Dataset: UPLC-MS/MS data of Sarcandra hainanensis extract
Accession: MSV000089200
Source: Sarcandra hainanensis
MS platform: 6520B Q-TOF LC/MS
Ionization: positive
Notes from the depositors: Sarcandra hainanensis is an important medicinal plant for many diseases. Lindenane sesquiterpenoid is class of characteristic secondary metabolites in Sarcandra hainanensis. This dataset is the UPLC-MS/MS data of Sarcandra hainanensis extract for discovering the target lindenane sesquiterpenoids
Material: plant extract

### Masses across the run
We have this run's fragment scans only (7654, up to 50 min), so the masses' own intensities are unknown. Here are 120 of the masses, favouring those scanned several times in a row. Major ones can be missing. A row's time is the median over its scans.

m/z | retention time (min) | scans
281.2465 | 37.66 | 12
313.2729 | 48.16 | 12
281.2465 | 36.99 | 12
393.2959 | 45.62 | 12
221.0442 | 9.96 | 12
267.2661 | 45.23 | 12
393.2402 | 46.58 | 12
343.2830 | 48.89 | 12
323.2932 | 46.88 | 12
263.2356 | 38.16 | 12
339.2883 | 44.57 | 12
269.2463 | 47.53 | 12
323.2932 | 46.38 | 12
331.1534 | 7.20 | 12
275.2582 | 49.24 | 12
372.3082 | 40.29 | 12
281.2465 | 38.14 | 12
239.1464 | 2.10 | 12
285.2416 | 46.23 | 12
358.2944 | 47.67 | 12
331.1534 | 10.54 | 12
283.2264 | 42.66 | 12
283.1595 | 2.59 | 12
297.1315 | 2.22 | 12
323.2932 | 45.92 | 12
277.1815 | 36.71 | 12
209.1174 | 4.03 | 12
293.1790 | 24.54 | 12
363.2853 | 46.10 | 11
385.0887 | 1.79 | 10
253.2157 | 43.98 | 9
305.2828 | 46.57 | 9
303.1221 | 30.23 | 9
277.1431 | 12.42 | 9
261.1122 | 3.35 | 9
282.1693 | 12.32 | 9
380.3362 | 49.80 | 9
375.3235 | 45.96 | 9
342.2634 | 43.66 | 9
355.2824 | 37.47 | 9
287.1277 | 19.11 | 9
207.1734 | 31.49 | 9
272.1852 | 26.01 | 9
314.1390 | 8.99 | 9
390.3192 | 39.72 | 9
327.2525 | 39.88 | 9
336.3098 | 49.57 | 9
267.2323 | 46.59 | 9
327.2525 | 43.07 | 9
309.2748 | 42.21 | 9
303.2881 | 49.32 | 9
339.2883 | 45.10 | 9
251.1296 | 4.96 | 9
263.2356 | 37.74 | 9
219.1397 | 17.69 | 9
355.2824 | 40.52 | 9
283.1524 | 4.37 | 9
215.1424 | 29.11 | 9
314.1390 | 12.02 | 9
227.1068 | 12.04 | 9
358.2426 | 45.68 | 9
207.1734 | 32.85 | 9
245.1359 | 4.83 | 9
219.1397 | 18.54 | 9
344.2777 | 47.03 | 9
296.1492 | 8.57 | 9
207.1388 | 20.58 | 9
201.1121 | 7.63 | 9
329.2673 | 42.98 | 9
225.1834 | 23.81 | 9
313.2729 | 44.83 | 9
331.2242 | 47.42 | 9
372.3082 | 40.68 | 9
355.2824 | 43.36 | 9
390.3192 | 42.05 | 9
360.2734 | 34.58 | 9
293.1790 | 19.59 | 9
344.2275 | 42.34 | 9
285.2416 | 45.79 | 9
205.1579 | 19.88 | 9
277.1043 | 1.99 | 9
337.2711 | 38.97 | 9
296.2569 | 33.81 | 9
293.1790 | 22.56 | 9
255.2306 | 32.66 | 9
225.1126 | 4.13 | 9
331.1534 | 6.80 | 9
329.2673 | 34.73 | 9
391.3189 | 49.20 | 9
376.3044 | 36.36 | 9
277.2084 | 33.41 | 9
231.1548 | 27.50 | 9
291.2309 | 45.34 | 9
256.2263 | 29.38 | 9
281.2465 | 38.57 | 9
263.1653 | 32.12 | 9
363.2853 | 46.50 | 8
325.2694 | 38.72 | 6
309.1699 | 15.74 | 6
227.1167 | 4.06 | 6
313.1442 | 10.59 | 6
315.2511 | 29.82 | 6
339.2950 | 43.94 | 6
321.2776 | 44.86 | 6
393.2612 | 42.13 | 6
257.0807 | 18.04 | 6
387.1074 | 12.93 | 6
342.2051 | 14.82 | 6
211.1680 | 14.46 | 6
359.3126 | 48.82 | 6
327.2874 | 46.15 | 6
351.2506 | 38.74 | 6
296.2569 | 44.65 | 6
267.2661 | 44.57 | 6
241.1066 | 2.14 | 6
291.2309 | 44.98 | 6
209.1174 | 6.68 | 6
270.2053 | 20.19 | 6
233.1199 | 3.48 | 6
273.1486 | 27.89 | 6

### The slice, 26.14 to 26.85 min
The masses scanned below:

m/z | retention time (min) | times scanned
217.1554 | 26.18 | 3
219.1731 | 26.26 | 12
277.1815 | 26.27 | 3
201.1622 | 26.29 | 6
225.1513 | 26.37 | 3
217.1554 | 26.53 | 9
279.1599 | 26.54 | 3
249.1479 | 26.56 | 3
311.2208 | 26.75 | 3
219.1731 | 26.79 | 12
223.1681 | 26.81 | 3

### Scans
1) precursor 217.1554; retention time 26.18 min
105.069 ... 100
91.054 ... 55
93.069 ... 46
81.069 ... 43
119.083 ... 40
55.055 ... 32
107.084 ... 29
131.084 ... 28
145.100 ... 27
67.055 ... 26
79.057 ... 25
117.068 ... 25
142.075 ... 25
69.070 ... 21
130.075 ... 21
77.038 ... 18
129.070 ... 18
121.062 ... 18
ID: Ion formula C15H21O+; adduct and structure open. (p = 1.00).
Peaks: 55.055 = C4H7+ (loss of C11H14O); 67.055 = C5H7+ (loss of C10H14O); 69.070 = C5H9+ (loss of C10H12O); 77.038 = C6H5+ (loss of C9H16O); 81.069 = C6H9+ (loss of C9H12O); 91.054 = C7H7+ (loss of C8H14O); 93.069 = C7H9+ (loss of C8H12O); 105.069 = C8H9+ (loss of C7H12O); 107.084 = C8H11+ (loss of C7H10O); 117.068 = C9H9+ (loss of C6H12O)

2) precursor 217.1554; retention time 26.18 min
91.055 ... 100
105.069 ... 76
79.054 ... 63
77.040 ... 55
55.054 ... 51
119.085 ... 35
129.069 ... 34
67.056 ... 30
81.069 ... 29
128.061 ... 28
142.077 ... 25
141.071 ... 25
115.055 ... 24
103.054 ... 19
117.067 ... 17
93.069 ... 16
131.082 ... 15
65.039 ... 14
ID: Ion formula C15H21O+; adduct and structure open. (p = 1.00).
Peaks: 55.054 = C4H7+ (loss of C11H14O); 65.039 = C5H5+ (loss of C10H16O); 79.054 = C6H7+ (loss of C9H14O); 81.069 = C6H9+ (loss of C9H12O); 91.055 = C7H7+ (loss of C8H14O); 93.069 = C7H9+ (loss of C8H12O); 103.054 = C8H7+ (loss of C7H14O); 105.069 = C8H9+ (loss of C7H12O); 115.055 = C9H7+ (loss of C6H14O); 119.085 = C9H11+ (loss of C6H10O)

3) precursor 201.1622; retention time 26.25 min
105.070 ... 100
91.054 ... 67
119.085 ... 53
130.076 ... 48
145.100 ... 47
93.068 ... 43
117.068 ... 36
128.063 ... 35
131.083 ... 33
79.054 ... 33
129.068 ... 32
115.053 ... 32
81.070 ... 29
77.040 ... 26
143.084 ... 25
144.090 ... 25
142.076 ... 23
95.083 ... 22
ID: Ion formula C15H21+; adduct and structure open. (p = 0.96).
Peaks: 79.054 = C6H7+ (loss of C9H14); 81.070 = C6H9+ (loss of C9H12); 91.054 = C7H7+ (loss of C8H14); 93.068 = C7H9+ (loss of C8H12); 105.070 = C8H9+ (loss of C7H12); 115.053 = C9H7+ (loss of C6H14); 117.068 = C9H9+ (loss of C6H12); 119.085 = C9H11+ (loss of C6H10); 143.084 = C11H11+ (loss of C4H10)

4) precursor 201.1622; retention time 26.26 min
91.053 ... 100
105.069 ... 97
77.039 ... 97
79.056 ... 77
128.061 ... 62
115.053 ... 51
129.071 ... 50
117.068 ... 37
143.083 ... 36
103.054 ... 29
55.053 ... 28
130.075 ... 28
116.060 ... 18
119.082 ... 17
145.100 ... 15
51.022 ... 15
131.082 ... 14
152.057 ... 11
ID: Ion formula C15H21+; adduct and structure open. (p = 0.96).
Peaks: 51.022 = C4H3+ (loss of C11H18); 55.053 = C4H7+ (loss of C11H14); 77.039 = C6H5+ (loss of C9H16); 91.053 = C7H7+ (loss of C8H14); 103.054 = C8H7+ (loss of C7H14); 105.069 = C8H9+ (loss of C7H12); 115.053 = C9H7+ (loss of C6H14); 117.068 = C9H9+ (loss of C6H12)

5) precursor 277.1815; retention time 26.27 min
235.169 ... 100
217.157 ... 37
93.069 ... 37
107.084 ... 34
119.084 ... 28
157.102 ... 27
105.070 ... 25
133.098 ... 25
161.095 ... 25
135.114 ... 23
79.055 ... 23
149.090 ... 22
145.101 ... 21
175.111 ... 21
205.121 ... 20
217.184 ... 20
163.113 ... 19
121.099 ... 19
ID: Small ions: 105.070 C8H9+, 79.055 C6H7+.

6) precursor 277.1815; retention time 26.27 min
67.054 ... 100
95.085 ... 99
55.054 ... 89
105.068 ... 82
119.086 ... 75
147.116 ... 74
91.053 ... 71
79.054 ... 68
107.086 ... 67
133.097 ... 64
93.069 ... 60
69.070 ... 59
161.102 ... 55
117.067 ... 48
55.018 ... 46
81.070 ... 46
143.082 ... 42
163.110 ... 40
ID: Small ions: 107.086 C8H11+, 81.070 C6H9+, 79.054 C6H7+, 69.070 C5H9+, 67.054 C5H7+, 55.054 C4H7+, 55.018 C3H3O+. Candidate ion formulas, none certain: C14H29O3S+, score 0.21.

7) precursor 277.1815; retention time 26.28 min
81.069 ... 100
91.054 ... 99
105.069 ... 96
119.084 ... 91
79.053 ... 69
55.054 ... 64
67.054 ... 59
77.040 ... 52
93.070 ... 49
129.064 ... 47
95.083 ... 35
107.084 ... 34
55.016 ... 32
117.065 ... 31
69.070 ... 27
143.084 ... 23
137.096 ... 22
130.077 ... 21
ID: Small ions: 137.096 C9H13O+, 93.070 C7H9+, 69.070 C5H9+, 67.054 C5H7+, 55.054 C4H7+, 55.016 C3H3O+. Candidate ion formulas, none certain: C14H29O3S+, score 0.26. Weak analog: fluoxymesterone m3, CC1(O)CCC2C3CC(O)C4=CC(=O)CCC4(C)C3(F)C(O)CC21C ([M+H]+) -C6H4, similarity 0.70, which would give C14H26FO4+.

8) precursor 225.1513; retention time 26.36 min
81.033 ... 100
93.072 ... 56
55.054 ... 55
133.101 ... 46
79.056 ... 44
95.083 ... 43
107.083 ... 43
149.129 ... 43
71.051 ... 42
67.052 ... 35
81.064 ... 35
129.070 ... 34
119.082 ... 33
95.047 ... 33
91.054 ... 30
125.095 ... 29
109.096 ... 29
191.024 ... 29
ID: Unassigned.

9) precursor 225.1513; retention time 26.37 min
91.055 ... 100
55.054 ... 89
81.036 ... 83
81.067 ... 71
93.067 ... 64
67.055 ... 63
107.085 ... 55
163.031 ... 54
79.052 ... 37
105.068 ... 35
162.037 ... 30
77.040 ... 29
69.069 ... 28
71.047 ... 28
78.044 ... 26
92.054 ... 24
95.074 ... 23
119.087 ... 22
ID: Small ions: 67.055 C5H7+.

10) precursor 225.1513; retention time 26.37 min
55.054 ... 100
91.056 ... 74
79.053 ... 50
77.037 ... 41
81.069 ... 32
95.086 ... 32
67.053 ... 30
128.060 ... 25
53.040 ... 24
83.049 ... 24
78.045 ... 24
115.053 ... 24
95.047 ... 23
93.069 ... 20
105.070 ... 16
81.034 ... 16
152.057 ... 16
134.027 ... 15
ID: Small ions: 95.086 C7H11+.

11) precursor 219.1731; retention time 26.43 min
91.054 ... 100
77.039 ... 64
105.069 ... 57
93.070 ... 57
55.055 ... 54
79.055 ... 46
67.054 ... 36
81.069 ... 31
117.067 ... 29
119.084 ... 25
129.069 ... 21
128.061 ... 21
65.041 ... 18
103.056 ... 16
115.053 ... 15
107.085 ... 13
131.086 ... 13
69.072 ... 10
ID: Ion formula C15H23O+; adduct and structure open. (p = 1.00).
Peaks: 55.055 = C4H7+ (loss of C11H16O); 67.054 = C5H7+ (loss of C10H16O); 77.039 = C6H5+ (loss of C9H18O); 79.055 = C6H7+ (loss of C9H16O); 81.069 = C6H9+ (loss of C9H14O); 91.054 = C7H7+ (loss of C8H16O); 93.070 = C7H9+ (loss of C8H14O); 105.069 = C8H9+ (loss of C7H14O); 107.085 = C8H11+ (loss of C7H12O); 115.053 = C9H7+; 119.084 = C9H11+ (loss of C6H12O)

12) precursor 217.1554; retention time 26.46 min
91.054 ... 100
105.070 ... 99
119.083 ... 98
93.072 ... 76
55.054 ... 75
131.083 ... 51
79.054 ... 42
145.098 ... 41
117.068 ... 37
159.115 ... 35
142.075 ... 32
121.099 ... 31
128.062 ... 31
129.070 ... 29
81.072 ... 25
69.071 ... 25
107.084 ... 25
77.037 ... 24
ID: Ion formula C15H21O+; adduct and structure open. (p = 1.00).
Peaks: 55.054 = C4H7+ (loss of C11H14O); 77.037 = C6H5+ (loss of C9H16O); 79.054 = C6H7+ (loss of C9H14O); 91.054 = C7H7+ (loss of C8H14O); 105.070 = C8H9+ (loss of C7H12O); 107.084 = C8H11+ (loss of C7H10O); 117.068 = C9H9+ (loss of C6H12O); 159.115 = C12H15+ (loss of C3H6O)

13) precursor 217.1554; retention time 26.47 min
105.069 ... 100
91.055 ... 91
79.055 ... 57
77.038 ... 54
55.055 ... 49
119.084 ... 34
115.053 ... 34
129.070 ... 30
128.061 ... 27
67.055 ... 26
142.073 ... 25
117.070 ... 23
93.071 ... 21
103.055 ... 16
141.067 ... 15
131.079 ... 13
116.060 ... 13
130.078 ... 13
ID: Ion formula C15H21O+; adduct and structure open. (p = 1.00).
Peaks: 55.055 = C4H7+ (loss of C11H14O); 67.055 = C5H7+ (loss of C10H14O); 77.038 = C6H5+ (loss of C9H16O); 79.055 = C6H7+ (loss of C9H14O); 91.055 = C7H7+ (loss of C8H14O); 103.055 = C8H7+ (loss of C7H14O); 105.069 = C8H9+ (loss of C7H12O); 115.053 = C9H7+ (loss of C6H14O); 117.070 = C9H9+ (loss of C6H12O); 119.084 = C9H11+ (loss of C6H10O)

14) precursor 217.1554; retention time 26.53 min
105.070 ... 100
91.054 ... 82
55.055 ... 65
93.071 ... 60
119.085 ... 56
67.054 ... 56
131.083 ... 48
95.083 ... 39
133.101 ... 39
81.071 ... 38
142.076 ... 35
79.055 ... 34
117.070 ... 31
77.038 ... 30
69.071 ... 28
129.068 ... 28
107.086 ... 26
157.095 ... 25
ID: Ion formula C15H21O+; adduct and structure open. (p = 1.00).
Peaks: 55.055 = C4H7+ (loss of C11H14O); 67.054 = C5H7+ (loss of C10H14O); 69.071 = C5H9+ (loss of C10H12O); 77.038 = C6H5+ (loss of C9H16O); 79.055 = C6H7+ (loss of C9H14O); 91.054 = C7H7+ (loss of C8H14O); 93.071 = C7H9+ (loss of C8H12O); 105.070 = C8H9+ (loss of C7H12O); 107.086 = C8H11+ (loss of C7H10O); 117.070 = C9H9+ (loss of C6H12O); 119.085 = C9H11+ (loss of C6H10O)

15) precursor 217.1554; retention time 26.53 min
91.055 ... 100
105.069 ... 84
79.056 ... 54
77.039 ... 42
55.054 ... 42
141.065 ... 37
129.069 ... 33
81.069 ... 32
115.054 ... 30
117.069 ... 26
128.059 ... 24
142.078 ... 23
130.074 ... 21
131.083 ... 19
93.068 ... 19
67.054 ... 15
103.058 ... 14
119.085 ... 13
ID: Ion formula C15H21O+; adduct and structure open. (p = 1.00).
Peaks: 55.054 = C4H7+ (loss of C11H14O); 67.054 = C5H7+ (loss of C10H14O); 77.039 = C6H5+ (loss of C9H16O); 81.069 = C6H9+ (loss of C9H12O); 91.055 = C7H7+ (loss of C8H14O); 93.068 = C7H9+ (loss of C8H12O); 105.069 = C8H9+ (loss of C7H12O); 115.054 = C9H7+ (loss of C6H14O); 117.069 = C9H9+ (loss of C6H12O); 119.085 = C9H11+ (loss of C6H10O)

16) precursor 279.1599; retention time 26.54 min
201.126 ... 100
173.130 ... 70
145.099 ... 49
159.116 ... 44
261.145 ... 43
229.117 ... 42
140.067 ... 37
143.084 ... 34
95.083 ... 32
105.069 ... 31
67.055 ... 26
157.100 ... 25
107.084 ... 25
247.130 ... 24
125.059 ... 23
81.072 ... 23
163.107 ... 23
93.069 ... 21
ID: Ion formula C16H23O4+; adduct and structure open. (p = 0.98).
Peaks: 67.055 = C5H7+; 93.069 = C7H9+ (loss of C9H14O4); 105.069 = C8H9+ (loss of C8H14O4); 107.084 = C8H11+ (loss of C8H12O4); 125.059 = C7H9O2+ (loss of C9H14O2); 143.084 = C11H11+ (loss of C5H12O4); 157.100 = C12H13+ (loss of C4H10O4); 159.116 = C12H15+ (loss of C4H8O4); 173.130 = C13H17+ (loss of C3H6O4); 201.126 = C14H17O+ (loss of C2H6O3); 247.130 = C15H19O3+ (loss of CH4O); 261.145 = C16H21O3+ (loss of H2O)
Candidates for C16H22O4 [M+H]+, with the chance of each: 10% COC12CC(C)=CCCC(C)C(=O)CC1=C(C)C(=O)O2; 90% none of these

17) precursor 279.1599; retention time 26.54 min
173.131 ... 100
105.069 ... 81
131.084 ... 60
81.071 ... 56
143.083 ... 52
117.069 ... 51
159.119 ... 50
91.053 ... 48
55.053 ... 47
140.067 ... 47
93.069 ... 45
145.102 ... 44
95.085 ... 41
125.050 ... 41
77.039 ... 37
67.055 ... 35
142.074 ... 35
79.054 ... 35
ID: C16H23O4+; most likely C16H22O4 as [M+H]+. No structure assigned. (p = 0.79).
Peaks: 55.053 = C4H7+; 67.055 = C5H7+; 77.039 = C6H5+; 79.054 = C6H7+; 81.071 = C6H9+ (loss of C10H14O4); 91.053 = C7H7+ (loss of C9H16O4); 93.069 = C7H9+ (loss of C9H14O4); 95.085 = C7H11+ (loss of C9H12O4); 105.069 = C8H9+ (loss of C8H14O4); 117.069 = C9H9+ (loss of C7H14O4); 173.131 = C13H17+ (loss of C3H6O4)

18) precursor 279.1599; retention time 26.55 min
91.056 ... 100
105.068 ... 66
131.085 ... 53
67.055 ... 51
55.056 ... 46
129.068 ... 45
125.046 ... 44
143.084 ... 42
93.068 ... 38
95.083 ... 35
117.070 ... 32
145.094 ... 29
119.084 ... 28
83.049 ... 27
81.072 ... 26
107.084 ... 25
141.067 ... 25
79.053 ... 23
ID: C16H23O4+; most likely C16H22O4 as [M+H]+. No structure assigned. Much of the strong signal is not assigned to this ion.

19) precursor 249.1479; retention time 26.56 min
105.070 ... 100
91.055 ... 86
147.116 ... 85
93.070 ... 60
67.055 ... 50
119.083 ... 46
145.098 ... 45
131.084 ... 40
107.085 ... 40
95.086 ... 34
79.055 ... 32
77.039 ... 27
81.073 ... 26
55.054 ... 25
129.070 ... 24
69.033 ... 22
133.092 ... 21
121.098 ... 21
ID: C15H21O3+; most likely C15H20O3 as [M+H]+. No structure assigned. (p = 0.90).
Peaks: 55.054 = C4H7+ (loss of C11H14O3); 67.055 = C5H7+ (loss of C10H14O3); 69.033 = C4H5O+ (loss of C11H16O2); 77.039 = C6H5+ (loss of C9H16O3); 91.055 = C7H7+ (loss of C8H14O3); 93.070 = C7H9+ (loss of C8H12O3); 95.086 = C7H11+ (loss of C8H10O3); 105.070 = C8H9+ (loss of C7H12O3); 107.085 = C8H11+ (loss of C7H10O3); 147.116 = C11H15+ (loss of C4H6O3)

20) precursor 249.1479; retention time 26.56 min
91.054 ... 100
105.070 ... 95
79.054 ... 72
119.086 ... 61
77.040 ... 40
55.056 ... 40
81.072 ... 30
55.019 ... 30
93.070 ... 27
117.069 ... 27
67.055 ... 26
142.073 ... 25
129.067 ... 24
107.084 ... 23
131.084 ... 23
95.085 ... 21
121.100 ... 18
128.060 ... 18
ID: C15H21O3+; most likely C15H20O3 as [M+H]+. No structure assigned. (p = 0.94). Class: Prenol lipids.
Peaks: 55.019 = C3H3O+ (loss of C12H18O2); 67.055 = C5H7+ (loss of C10H14O3); 77.040 = C6H5+ (loss of C9H16O3); 79.054 = C6H7+ (loss of C9H14O3); 91.054 = C7H7+ (loss of C8H14O3); 93.070 = C7H9+ (loss of C8H12O3); 95.085 = C7H11+ (loss of C8H10O3); 105.070 = C8H9+ (loss of C7H12O3); 107.084 = C8H11+ (loss of C7H10O3); 117.069 = C9H9+ (loss of C6H12O3); 119.086 = C9H11+ (loss of C6H10O3)

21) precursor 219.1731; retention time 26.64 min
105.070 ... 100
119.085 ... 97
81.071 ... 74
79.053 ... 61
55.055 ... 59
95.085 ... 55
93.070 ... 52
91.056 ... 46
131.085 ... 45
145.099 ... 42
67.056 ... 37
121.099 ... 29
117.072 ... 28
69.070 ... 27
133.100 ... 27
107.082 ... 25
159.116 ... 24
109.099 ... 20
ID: Ion formula C15H23O+; adduct and structure open. (p = 1.00).
Peaks: 55.055 = C4H7+ (loss of C11H16O); 69.070 = C5H9+ (loss of C10H14O); 79.053 = C6H7+ (loss of C9H16O); 81.071 = C6H9+ (loss of C9H14O); 93.070 = C7H9+ (loss of C8H14O); 95.085 = C7H11+ (loss of C8H12O); 105.070 = C8H9+ (loss of C7H14O); 119.085 = C9H11+ (loss of C6H12O); 159.116 = C12H15+ (loss of C3H8O)

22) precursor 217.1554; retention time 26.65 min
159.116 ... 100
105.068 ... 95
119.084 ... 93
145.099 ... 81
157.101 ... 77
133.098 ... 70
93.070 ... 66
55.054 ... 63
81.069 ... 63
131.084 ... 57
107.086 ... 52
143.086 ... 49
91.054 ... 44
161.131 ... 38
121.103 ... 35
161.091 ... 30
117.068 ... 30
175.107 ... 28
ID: Ion formula C15H21O+; adduct and structure open. (p = 1.00).
Peaks: 55.054 = C4H7+ (loss of C11H14O); 81.069 = C6H9+ (loss of C9H12O); 91.054 = C7H7+ (loss of C8H14O); 93.070 = C7H9+ (loss of C8H12O); 107.086 = C8H11+ (loss of C7H10O); 117.068 = C9H9+ (loss of C6H12O); 119.084 = C9H11+ (loss of C6H10O); 143.086 = C11H11+ (loss of C4H10O); 157.101 = C12H13+ (loss of C3H8O); 159.116 = C12H15+ (loss of C3H6O); 161.131 = C12H17+ (loss of C3H4O)

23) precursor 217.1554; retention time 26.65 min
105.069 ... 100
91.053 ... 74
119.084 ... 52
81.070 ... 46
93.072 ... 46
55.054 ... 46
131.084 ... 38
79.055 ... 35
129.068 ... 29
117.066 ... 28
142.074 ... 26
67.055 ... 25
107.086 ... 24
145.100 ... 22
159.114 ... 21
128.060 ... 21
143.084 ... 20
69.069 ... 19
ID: Ion formula C15H21O+; adduct and structure open. (p = 1.00).
Peaks: 55.054 = C4H7+ (loss of C11H14O); 67.055 = C5H7+ (loss of C10H14O); 69.069 = C5H9+ (loss of C10H12O); 79.055 = C6H7+ (loss of C9H14O); 81.070 = C6H9+ (loss of C9H12O); 91.053 = C7H7+ (loss of C8H14O); 105.069 = C8H9+ (loss of C7H12O); 107.086 = C8H11+ (loss of C7H10O); 119.084 = C9H11+ (loss of C6H10O); 143.084 = C11H11+ (loss of C4H10O)

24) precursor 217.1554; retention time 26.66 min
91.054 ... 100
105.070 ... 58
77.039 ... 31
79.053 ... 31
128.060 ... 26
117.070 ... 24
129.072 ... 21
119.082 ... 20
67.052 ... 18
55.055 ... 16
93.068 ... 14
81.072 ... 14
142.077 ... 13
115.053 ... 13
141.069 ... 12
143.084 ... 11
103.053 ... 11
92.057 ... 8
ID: Ion formula C15H21O+; adduct and structure open. (p = 1.00).
Peaks: 55.055 = C4H7+ (loss of C11H14O); 77.039 = C6H5+ (loss of C9H16O); 79.053 = C6H7+ (loss of C9H14O); 91.054 = C7H7+ (loss of C8H14O); 93.068 = C7H9+ (loss of C8H12O); 103.053 = C8H7+ (loss of C7H14O); 105.070 = C8H9+ (loss of C7H12O); 115.053 = C9H7+ (loss of C6H14O); 117.070 = C9H9+ (loss of C6H12O); 143.084 = C11H11+ (loss of C4H10O)

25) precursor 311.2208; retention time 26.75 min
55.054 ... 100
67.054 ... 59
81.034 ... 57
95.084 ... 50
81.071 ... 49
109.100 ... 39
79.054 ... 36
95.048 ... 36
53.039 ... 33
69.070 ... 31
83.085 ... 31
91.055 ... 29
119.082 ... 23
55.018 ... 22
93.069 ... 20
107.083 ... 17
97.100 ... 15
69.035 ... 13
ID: Ion formula C18H31O4+; adduct and structure open. (p = 1.00).
Peaks: 53.039 = C4H5+; 55.018 = C3H3O+; 55.054 = C4H7+; 67.054 = C5H7+; 69.070 = C5H9+; 79.054 = C6H7+; 81.034 = C5H5O+; 81.071 = C6H9+; 83.085 = C6H11+; 91.055 = C7H7+; 93.069 = C7H9+; 95.048 = C6H7O+; 95.084 = C7H11+; 97.100 = C7H13+; 109.100 = C8H13+

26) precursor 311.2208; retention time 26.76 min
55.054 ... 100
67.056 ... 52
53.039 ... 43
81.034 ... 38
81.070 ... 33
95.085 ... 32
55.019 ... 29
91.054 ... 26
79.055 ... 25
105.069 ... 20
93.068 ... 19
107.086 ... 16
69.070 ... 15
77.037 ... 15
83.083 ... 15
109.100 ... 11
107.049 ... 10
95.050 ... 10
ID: Ion formula C18H31O4+; adduct and structure open. (p = 1.00).
Peaks: 53.039 = C4H5+; 55.054 = C4H7+; 69.070 = C5H9+; 77.037 = C6H5+; 79.055 = C6H7+; 81.034 = C5H5O+; 81.070 = C6H9+; 91.054 = C7H7+; 93.068 = C7H9+; 95.085 = C7H11+; 105.069 = C8H9+; 107.049 = C7H7O+; 107.086 = C8H11+; 109.100 = C8H13+
Candidates for C18H30O4 [M+H]+, with the chance of each: 12% Sterebin A, CC(=O)C=CC1C(C)(O)C(O)C(O)C2C(C)(C)CCCC21C; 88% none of these

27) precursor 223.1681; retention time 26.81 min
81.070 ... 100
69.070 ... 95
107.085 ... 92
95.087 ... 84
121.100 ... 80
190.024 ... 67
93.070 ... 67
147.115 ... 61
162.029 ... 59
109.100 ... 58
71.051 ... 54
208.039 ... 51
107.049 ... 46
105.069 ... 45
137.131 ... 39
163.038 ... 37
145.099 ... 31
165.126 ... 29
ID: Ion formula C14H23O2+; adduct and structure open. (p = 1.00).
Peaks: 69.070 = C5H9+ (loss of C9H14O2); 81.070 = C6H9+ (loss of C8H14O2); 93.070 = C7H9+ (loss of C7H14O2); 95.087 = C7H11+ (loss of C7H12O2); 105.069 = C8H9+ (loss of C6H14O2); 107.049 = C7H7O+ (loss of C7H16O); 107.085 = C8H11+ (loss of C6H12O2); 109.100 = C8H13+ (loss of C6H10O2); 137.131 = C10H17+ (loss of C4H6O2); 147.115 = C11H15+ (loss of C3H8O2); 165.126 = C11H17O+ (loss of C3H6O)

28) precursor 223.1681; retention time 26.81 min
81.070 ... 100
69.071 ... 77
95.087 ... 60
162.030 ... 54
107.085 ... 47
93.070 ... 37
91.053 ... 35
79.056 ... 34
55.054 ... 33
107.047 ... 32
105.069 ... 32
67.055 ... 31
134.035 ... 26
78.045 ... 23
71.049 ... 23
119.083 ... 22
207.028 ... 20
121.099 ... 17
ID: C14H23O2+; most likely C14H22O2 as [M+H]+. No structure assigned. (p = 0.73).
Peaks: 55.054 = C4H7+ (loss of C10H16O2); 67.055 = C5H7+ (loss of C9H16O2); 69.071 = C5H9+ (loss of C9H14O2); 71.049 = C4H7O+ (loss of C10H16O); 81.070 = C6H9+ (loss of C8H14O2); 91.053 = C7H7+ (loss of C7H16O2); 93.070 = C7H9+ (loss of C7H14O2); 105.069 = C8H9+ (loss of C6H14O2); 107.047 = C7H7O+ (loss of C7H16O); 107.085 = C8H11+ (loss of C6H12O2); 119.083 = C9H11+ (loss of C5H12O2)
Candidates for C14H22O2 [M+H]+, with the chance of each: 6% 3,6,10-trimethylundeca-2,4,9-trienoic acid, CC(C)=CCCC(C)C=CC(C)=CC(=O)O; 6% 3-methyl-2-(3-oxobutyl)-6-prop-1-en-2-ylcyclohexan-1-one, C=C(C)C1CCC(C)C(CCC(C)=O)C1=O; 3% 6,6,7-trimethyl-7-(3-oxobutyl)cyclohept-2-en-1-one, CC(=O)CCC1(C)C(=O)C=CCCC1(C)C; 85% none of these

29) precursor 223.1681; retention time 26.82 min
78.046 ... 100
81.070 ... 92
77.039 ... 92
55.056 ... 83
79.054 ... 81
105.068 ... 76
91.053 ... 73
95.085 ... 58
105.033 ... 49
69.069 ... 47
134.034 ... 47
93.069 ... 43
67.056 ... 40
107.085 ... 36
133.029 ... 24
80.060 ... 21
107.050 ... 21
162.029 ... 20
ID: Ion formula C14H23O2+; adduct and structure open. (p = 0.94).
Peaks: 69.069 = C5H9+ (loss of C9H14O2); 77.039 = C6H5+ (loss of C8H18O2); 79.054 = C6H7+ (loss of C8H16O2); 81.070 = C6H9+ (loss of C8H14O2); 91.053 = C7H7+ (loss of C7H16O2); 93.069 = C7H9+ (loss of C7H14O2); 95.085 = C7H11+ (loss of C7H12O2); 105.033 = C7H5O+; 105.068 = C8H9+ (loss of C6H14O2); 107.050 = C7H7O+ (loss of C7H16O); 107.085 = C8H11+ (loss of C6H12O2)

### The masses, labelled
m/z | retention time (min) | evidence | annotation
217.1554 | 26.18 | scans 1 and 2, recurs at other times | C15H21O+ (perhaps background, or a peak's tail)
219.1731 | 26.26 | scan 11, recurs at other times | C15H23O+ (perhaps background, or a peak's tail)
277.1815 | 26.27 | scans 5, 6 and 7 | unknown
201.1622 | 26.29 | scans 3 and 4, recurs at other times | C15H21+ (perhaps background, or a peak's tail)
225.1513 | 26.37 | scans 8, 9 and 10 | unknown
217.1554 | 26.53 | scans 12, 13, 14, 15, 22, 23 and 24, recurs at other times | C15H21O+ (perhaps background, or a peak's tail)
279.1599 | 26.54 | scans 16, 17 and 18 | probably C16H22O4 [M+H]+
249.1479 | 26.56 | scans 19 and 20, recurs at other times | probably C15H20O3 [M+H]+ (perhaps background, or a peak's tail)
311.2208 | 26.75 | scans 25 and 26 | C18H31O4+
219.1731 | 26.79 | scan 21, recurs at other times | C15H23O+ (perhaps background, or a peak's tail)
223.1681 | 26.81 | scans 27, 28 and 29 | probably C14H22O2 [M+H]+